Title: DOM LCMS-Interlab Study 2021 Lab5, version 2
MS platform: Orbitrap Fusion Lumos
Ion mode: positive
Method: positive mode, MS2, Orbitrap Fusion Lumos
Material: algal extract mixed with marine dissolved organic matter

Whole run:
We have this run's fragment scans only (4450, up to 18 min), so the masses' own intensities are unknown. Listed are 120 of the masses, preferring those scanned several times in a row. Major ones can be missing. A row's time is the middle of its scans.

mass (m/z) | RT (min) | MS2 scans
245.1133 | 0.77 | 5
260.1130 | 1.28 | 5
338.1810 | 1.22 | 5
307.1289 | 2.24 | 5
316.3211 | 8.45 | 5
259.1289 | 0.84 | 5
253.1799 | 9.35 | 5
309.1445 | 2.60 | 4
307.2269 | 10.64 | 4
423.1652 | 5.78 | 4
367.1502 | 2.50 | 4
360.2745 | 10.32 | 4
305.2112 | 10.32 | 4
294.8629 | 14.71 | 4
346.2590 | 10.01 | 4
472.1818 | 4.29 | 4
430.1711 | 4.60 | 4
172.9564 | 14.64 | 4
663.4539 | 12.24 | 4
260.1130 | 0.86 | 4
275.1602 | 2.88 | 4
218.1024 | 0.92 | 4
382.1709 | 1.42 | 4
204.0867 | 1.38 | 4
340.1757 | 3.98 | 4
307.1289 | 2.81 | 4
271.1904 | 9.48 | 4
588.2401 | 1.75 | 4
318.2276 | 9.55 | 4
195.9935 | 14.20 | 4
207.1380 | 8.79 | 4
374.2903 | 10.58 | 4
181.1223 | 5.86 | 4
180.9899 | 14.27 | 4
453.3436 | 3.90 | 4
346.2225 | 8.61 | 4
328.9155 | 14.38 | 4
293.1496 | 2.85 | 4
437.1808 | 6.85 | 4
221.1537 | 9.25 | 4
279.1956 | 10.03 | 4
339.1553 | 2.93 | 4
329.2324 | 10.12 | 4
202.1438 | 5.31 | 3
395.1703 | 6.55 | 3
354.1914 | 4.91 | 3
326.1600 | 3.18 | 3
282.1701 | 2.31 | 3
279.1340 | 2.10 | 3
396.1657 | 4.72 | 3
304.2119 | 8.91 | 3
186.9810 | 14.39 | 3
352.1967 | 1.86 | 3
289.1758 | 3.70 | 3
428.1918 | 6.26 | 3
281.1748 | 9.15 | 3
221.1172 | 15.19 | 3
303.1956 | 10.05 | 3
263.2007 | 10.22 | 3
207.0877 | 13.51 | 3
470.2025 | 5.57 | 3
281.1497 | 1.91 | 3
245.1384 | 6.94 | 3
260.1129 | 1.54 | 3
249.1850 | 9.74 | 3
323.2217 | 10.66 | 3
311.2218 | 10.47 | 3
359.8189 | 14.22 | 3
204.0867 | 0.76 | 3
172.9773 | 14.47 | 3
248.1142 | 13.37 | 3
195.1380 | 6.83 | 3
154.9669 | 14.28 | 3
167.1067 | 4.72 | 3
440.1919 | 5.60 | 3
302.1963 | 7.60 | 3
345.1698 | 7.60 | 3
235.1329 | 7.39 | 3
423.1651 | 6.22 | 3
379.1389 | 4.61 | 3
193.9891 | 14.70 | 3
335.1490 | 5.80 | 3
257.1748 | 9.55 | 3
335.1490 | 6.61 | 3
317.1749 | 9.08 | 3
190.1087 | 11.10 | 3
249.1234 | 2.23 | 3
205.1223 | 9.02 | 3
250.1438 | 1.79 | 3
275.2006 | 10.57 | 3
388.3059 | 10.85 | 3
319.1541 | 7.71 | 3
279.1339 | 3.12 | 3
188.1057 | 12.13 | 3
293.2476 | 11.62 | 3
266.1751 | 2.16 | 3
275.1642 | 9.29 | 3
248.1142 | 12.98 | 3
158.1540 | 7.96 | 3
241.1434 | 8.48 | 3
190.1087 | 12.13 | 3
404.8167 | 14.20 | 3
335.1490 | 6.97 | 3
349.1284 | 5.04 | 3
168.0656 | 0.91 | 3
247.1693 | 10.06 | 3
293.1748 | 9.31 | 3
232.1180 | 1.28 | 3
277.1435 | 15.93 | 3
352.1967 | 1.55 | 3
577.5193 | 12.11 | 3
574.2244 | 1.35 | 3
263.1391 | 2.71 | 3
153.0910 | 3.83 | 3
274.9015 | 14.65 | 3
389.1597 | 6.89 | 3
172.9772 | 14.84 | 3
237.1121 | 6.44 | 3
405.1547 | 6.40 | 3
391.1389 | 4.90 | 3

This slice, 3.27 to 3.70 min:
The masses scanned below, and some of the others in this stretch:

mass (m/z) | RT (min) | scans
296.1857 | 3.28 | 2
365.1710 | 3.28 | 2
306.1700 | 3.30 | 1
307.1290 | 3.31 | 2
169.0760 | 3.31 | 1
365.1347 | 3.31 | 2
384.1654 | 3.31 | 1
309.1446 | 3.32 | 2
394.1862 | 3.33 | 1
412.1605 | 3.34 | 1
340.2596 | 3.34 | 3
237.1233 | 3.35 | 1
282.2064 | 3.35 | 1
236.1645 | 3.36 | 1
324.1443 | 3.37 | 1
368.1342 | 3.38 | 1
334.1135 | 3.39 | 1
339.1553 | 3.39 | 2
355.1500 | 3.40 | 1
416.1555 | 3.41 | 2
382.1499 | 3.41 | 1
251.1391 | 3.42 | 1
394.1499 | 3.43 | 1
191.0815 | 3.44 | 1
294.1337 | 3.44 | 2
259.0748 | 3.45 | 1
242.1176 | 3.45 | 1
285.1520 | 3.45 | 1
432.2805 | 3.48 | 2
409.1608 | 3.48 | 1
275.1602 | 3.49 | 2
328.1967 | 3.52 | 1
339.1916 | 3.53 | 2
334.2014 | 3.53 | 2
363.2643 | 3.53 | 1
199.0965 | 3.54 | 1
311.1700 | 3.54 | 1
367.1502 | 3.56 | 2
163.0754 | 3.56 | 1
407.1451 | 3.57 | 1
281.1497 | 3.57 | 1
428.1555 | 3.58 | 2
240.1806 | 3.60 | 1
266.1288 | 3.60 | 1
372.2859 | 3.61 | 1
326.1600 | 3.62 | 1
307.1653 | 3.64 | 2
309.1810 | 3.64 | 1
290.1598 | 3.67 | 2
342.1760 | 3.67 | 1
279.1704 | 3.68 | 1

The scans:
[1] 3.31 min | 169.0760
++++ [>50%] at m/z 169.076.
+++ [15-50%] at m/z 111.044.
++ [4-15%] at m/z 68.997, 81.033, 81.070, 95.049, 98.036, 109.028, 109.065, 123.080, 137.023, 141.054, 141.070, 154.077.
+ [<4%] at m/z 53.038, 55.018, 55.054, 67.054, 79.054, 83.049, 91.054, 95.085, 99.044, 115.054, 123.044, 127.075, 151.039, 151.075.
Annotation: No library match. Formula: undetermined. By mass alone: 141.070 C11H9+, 115.054 C9H7+, 95.085 C7H11+, 91.054 C7H7+, 81.070 C6H9+, 79.054 C6H7+, 67.054 C5H7+, 55.054 C4H7+, 53.038 C4H5+.

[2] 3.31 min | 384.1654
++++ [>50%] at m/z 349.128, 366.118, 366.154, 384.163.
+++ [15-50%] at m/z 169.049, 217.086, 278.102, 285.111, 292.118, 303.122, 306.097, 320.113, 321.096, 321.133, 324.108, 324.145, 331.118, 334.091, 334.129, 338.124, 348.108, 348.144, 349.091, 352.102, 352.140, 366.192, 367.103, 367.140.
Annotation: Composition C18H26NO8+; not identified further. (p = 0.98).
Assigned peaks: 169.049 C8H9O4+ | 217.086 C13H13O3+ | 278.102 C14H16NO5+ | 285.111 C17H17O4+ | 292.118 C15H18NO5+ | 303.122 C17H19O5+ | 306.097 C15H16NO6+ | 320.113 C16H18NO6+ | 321.096 C16H17O7+ | 321.133 C17H21O6+ | 324.108 C15H18NO7+ | 331.118 C18H19O6+ | 334.129 C17H20NO6+ | 338.124 C16H20NO7+ | 348.144 C18H22NO6+ | 349.128 C18H21O7+ | 366.154 C18H24NO7+ | 384.163 C18H26NO8+ precursor

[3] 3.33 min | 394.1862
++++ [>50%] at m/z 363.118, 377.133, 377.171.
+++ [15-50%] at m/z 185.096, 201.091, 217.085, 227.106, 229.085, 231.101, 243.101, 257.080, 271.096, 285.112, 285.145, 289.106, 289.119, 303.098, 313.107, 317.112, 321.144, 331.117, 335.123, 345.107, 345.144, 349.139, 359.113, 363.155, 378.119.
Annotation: Likely formula C20H24O7 ([M+NH4]+, ion C20H28NO7+). Much of the strong signal is not assigned to this ion.

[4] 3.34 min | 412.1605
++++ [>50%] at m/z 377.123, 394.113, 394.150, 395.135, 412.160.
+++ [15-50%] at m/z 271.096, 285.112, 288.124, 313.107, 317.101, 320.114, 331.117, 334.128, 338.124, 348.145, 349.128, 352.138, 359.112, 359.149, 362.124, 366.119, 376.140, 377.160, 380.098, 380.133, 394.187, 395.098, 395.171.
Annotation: Composition C19H26NO9+; not identified further.

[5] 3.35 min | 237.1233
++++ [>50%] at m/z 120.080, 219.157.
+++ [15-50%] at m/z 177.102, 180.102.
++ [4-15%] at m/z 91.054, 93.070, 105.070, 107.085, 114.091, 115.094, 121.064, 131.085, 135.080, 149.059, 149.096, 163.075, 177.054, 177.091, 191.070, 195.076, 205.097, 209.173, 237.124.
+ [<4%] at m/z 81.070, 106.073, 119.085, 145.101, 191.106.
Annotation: [M+H]+ of C12H16N2O3; a weak lead is methyl (2S)-2-[(2-aminoacetyl)amino]-3-phenylpropanoate, COC(=O)C(Cc1ccccc1)NC(=O)CN or something close to it. (p = 0.52). Class: Carboxylic acids and derivatives.
Assigned peaks: 91.054 C7H7+ | 93.070 C7H9+ | 105.070 C8H9+ | 107.085 C8H11+ | 114.091 C6H12NO+ | 120.080 C8H10N+ | 121.064 C8H9O+ | 131.085 C10H11+ | 135.080 C9H11O+ | 149.059 C9H9O2+ | 149.096 C10H13O+ | 163.075 C10H11O2+ | 177.054 C10H9O3+ | 177.091 C11H13O2+ | 177.102 C10H13N2O+ | 180.102 C10H14NO2+ | 191.070 C11H11O3+ | 195.076 C9H11N2O3+ | 205.097 C11H13N2O2+ | 237.124 C12H17N2O3+ precursor

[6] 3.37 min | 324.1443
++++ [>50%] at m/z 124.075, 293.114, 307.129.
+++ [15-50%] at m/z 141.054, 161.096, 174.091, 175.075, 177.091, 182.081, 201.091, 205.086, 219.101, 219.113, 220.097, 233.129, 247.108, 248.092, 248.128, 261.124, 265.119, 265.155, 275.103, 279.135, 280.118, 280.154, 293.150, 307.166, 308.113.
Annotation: Tentative composition C16H22NO6+. This scan alone may not settle the call. (p = 0.82).
Assigned peaks: 141.054 C7H9O3+ | 161.096 C11H13O+ | 174.091 C11H12NO+ | 175.075 C11H11O2+ | 177.091 C11H13O2+ | 182.081 C9H12NO3+ | 201.091 C13H13O2+ | 205.086 C12H13O3+ | 219.101 C13H15O3+ | 220.097 C12H14NO3+ | 248.092 C13H14NO4+ | 248.128 C14H18NO3+ | 280.118 C14H18NO5+ | 280.154 C15H22NO4+ | 308.113 C15H18NO6+

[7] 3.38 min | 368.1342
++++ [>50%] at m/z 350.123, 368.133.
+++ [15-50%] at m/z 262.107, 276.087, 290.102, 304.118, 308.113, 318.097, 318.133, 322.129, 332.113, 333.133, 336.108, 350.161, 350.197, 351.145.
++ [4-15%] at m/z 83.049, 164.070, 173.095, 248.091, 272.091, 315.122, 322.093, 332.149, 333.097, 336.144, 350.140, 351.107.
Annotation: Tentative composition C17H22NO8+. (p = 0.82).
Assigned peaks: 83.049 C5H7O+ | 164.070 C9H10NO2+ | 173.095 C12H13O+ | 248.091 C13H14NO4+ | 262.107 C14H16NO4+ | 272.091 C15H14NO4+ | 276.087 C14H14NO5+ | 290.102 C15H16NO5+ | 304.118 C16H18NO5+ | 308.113 C15H18NO6+ | 318.097 C16H16NO6+ | 322.129 C16H20NO6+ | 333.097 C17H17O7+ | 336.108 C16H18NO7+ | 350.123 C17H20NO7+ | 351.107 C17H19O8+ | 368.133 C17H22NO8+ precursor

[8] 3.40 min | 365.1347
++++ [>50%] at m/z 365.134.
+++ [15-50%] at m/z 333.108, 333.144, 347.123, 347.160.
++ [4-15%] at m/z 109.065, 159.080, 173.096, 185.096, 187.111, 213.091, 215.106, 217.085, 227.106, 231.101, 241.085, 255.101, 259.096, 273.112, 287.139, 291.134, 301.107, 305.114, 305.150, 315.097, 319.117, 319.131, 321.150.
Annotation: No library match. Formula: undetermined. Neutral losses: H2O to 347.123, CH4O to 333.108, C2H4O2 to 305.114, C2H2O3 to 291.134. By mass alone: 109.065 C7H9O+.

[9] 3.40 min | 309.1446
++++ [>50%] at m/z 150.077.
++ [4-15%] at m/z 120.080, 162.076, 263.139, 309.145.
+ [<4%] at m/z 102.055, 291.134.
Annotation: Tentative composition C15H21N2O5+.

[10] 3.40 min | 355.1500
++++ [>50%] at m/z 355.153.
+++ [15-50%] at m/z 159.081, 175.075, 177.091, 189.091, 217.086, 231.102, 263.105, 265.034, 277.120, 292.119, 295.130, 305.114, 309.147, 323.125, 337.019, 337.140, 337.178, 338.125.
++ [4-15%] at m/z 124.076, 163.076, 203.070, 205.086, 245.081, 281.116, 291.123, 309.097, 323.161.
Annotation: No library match. Formula: undetermined. By mass alone: 124.076 C7H10NO+.

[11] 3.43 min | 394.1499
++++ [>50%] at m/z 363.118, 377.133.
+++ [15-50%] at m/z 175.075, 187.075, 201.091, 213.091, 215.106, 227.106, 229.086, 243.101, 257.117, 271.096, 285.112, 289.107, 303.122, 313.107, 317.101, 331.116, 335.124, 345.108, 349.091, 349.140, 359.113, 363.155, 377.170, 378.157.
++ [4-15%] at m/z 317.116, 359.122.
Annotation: Reads as calcium adduct ion (CaC13H28N3O8+). (p = 0.59)

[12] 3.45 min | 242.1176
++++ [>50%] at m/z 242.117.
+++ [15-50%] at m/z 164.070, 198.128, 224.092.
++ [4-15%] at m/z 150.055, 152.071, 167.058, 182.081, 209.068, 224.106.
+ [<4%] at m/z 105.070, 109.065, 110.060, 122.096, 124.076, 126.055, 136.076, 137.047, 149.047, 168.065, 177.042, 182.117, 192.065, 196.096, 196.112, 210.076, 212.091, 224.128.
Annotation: Likely formula C15H15NO2 ([M+H]+, ion C15H16NO2+). (p = 0.78).
Assigned peaks: 110.060 C6H8NO+ | 122.096 C8H12N+ | 136.076 C8H10NO+ | 150.055 C8H8NO2+ | 152.071 C8H10NO2+ | 164.070 C9H10NO2+ | 196.112 C14H14N+ | 198.128 C14H16N+ | 224.106 C15H14NO+ | 242.117 C15H16NO2+ precursor

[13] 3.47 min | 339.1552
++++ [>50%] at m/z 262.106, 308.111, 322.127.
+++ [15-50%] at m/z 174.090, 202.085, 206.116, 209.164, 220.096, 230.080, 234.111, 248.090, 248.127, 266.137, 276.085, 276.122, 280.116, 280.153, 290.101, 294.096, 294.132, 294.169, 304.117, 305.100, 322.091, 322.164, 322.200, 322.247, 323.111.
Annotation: Reads as metal adduct ion. (p = 0.58)

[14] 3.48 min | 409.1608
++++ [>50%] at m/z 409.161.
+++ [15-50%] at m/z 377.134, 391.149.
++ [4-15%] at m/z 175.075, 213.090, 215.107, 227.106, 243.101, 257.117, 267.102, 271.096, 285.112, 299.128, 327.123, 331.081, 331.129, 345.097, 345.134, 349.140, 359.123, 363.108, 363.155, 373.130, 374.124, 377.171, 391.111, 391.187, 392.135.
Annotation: Likely formula C19H24N2O8 ([M+H]+, ion C19H25N2O8+). (p = 0.74).
Assigned peaks: 175.075 C11H11O2+ | 213.090 C14H13O2+ | 215.107 C14H15O2+ | 227.106 C15H15O2+ | 243.101 C15H15O3+ | 257.117 C16H17O3+ | 267.102 C17H15O3+ | 271.096 C16H15O4+ | 285.112 C17H17O4+ | 299.128 C18H19O4+ | 331.081 C17H15O7+ | 349.140 C17H21N2O6+ | 359.123 C18H19N2O6+ | 363.108 C18H19O8+ | 363.155 C18H23N2O6+ | 374.124 C19H20NO7+ | 377.134 C18H21N2O7+ | 391.149 C19H23N2O7+ | 409.161 C19H25N2O8+ precursor

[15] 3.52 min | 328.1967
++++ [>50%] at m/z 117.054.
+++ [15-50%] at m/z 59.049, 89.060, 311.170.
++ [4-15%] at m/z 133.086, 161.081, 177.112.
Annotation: [M+NH4]+ of C13H26O8, probably COC(=O)COCCOCCOCCOCCOCCO. (p = 0.73).
Assigned peaks: 59.049 C3H7O+ | 89.060 C4H9O2+ (*CCOCCO) | 117.054 C5H9O3+ | 133.086 C6H13O3+ (*CCOCCOCCO) | 161.081 C7H13O4+ | 177.112 C8H17O4+ (*CCOCCOCCOCCO) | 311.170 C13H27O8+
Ranked candidates for C13H26O8 [M+NH4]+: COC(=O)COCCOCCOCCOCCOCCO: 0.73 | none of these: 0.27

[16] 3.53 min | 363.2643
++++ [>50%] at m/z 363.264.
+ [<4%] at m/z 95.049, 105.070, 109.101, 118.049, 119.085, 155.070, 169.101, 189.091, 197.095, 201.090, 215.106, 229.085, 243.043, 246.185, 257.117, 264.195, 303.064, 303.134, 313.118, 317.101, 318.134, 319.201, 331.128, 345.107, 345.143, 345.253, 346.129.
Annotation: Tentative composition C21H35N2O3+. (p = 0.80).
Assigned peaks: 95.049 C6H7O+ | 105.070 C8H9+ | 109.101 C8H13+ | 118.049 C4H8NO3+ | 119.085 C9H11+ | 155.070 C8H11O3+ | 169.101 C13H13+ | 189.091 C12H13O2+ | 197.095 C14H13O+ | 246.185 C16H24NO+ | 264.195 C16H26NO2+ | 319.201 C18H27N2O3+ | 345.253 C21H33N2O2+ | 363.264 C21H35N2O3+ precursor

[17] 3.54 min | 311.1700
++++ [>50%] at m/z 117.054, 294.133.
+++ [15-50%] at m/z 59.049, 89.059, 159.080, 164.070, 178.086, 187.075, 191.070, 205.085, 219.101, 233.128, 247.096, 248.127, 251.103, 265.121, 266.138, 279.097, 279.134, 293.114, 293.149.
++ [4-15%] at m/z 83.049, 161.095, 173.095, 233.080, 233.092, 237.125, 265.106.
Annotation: Appears at about the same time as scan 15, and together they fit one molecule, C13H26O8, as [M+NH4]+ there and [M+H]+ here. That would make the ion C13H27O8+.

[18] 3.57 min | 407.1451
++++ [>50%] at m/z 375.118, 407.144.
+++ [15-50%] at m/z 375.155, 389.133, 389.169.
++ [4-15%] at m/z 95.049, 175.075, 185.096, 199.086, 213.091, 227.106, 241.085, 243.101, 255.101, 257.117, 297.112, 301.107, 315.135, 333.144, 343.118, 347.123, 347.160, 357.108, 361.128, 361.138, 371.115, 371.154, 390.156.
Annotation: Likely formula C19H22N2O8 ([M+H]+, ion C19H23N2O8+). (p = 0.81).
Assigned peaks: 95.049 C6H7O+ | 175.075 C11H11O2+ | 185.096 C13H13O+ | 199.086 C12H11N2O+ | 213.091 C14H13O2+ | 227.106 C15H15O2+ | 241.085 C15H13O3+ | 243.101 C15H15O3+ | 255.101 C16H15O3+ | 257.117 C16H17O3+ | 297.112 C18H17O4+ | 301.107 C17H17O5+ | 333.144 C17H21N2O5+ | 347.123 C17H19N2O6+ | 357.108 C18H17N2O6+ | 361.138 C18H21N2O6+ | 375.118 C18H19N2O7+ | 389.133 C19H21N2O7+ | 407.144 C19H23N2O8+ precursor

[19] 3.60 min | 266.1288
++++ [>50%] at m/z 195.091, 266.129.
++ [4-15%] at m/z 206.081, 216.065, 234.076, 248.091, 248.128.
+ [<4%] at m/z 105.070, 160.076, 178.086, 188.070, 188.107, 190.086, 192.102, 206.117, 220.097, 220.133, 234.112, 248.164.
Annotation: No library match. Candidate ion formulas, none certain: C16H16N3O+, score 0.36.

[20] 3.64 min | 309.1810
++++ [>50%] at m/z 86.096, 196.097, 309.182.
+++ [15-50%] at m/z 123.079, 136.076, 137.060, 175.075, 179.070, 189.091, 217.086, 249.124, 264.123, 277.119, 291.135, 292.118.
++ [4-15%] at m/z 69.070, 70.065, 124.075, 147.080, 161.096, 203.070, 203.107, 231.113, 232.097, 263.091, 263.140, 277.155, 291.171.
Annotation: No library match. Formula: undetermined. Neutral losses: CH4O to 277.155, C2H7N to 264.123. By mass alone: 137.060 C8H9O2+, 136.076 C8H10NO+, 124.075 C7H10NO+, 86.096 C5H12N+, 70.065 C4H8N+, 69.070 C5H9+. Commonly read as 136.076 (tyrosine immonium), 86.096 (leucine or isoleucine immonium), though other structures fit.

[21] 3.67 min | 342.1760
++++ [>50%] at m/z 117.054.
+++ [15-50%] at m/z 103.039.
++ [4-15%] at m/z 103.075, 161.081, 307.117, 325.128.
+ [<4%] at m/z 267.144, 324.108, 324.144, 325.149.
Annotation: Tentatively COC(=O)COCCOCCOCCOCCOCC(=O)O (C13H24O9, [M+NH4]+). (p = 0.57).
Assigned peaks: 103.039 C4H7O3+ | 103.075 C5H11O2+ | 117.054 C5H9O3+ | 161.081 C7H13O4+
Ranked candidates for C13H24O9 [M+NH4]+: COC(=O)COCCOCCOCCOCCOCC(=O)O: 0.57 | none of these: 0.43

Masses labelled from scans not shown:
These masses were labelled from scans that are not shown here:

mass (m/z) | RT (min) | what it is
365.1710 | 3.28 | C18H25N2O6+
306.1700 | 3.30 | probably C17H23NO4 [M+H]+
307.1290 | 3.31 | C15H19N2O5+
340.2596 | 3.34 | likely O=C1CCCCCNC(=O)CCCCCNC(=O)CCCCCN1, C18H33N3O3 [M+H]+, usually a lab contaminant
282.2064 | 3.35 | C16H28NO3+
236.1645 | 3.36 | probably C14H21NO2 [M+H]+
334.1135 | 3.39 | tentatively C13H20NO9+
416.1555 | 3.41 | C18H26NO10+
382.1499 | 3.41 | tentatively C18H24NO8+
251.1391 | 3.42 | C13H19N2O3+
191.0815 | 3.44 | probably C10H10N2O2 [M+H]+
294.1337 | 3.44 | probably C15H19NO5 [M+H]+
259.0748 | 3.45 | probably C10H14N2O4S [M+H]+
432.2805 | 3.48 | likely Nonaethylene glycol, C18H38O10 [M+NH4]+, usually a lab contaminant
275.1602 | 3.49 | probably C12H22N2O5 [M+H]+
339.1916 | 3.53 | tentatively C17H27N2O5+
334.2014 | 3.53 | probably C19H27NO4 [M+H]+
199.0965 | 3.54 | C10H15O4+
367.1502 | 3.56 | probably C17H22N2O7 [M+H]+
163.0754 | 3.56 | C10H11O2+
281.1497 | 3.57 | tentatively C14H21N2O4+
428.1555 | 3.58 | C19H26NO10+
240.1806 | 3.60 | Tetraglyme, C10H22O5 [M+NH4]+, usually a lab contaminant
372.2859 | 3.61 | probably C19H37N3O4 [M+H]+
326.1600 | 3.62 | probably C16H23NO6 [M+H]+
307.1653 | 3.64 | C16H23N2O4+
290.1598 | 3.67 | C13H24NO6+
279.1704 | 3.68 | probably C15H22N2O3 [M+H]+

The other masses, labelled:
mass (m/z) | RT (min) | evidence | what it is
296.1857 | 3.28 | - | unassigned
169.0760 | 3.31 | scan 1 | unassigned
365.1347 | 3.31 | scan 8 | unassigned
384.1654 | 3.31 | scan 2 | C18H26NO8+
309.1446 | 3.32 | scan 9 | tentatively C15H21N2O5+
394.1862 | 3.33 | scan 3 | probably C20H24O7 [M+NH4]+ (the spectrum may be mixed)
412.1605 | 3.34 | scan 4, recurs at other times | probably C19H26NO9+ (perhaps background, or a peak's tail)
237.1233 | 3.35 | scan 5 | tentatively methyl (2S)-2-[(2-aminoacetyl)amino]-3-phenylpropanoate or an isomer, C12H16N2O3 [M+H]+
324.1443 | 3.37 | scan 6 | tentatively C16H22NO6+
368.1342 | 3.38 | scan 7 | tentatively C17H22NO8+
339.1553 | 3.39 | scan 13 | probably a metal adduct ion
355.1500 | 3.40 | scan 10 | unassigned
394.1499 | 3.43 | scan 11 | probably a calcium adduct ion
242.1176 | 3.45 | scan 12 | probably C15H15NO2 [M+H]+
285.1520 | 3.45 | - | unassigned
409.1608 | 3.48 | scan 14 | probably C19H24N2O8 [M+H]+
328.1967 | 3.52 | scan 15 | likely COC(=O)COCCOCCOCCOCCOCCO, C13H26O8 [M+NH4]+, usually a lab contaminant
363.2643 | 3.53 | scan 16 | tentatively C21H35N2O3+
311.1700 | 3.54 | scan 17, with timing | probably [M+H]+ of the molecule that gives 328.1967 (likely COC(=O)COCCOCCOCCOCCOCCO), usually a lab contaminant
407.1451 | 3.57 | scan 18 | probably C19H22N2O8 [M+H]+
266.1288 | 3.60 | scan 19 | unassigned
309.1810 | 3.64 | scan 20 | unassigned
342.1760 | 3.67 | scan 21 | tentatively COC(=O)COCCOCCOCCOCCOCC(=O)O, C13H24O9 [M+NH4]+, usually a lab contaminant

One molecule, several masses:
- At 3.52 min, 2 masses probably come from one molecule, likely COC(=O)COCCOCCOCCOCCOCCO (C13H26O8), usually a lab contaminant: 328.1967 [M+NH4]+ and 311.1700 [M+H]+.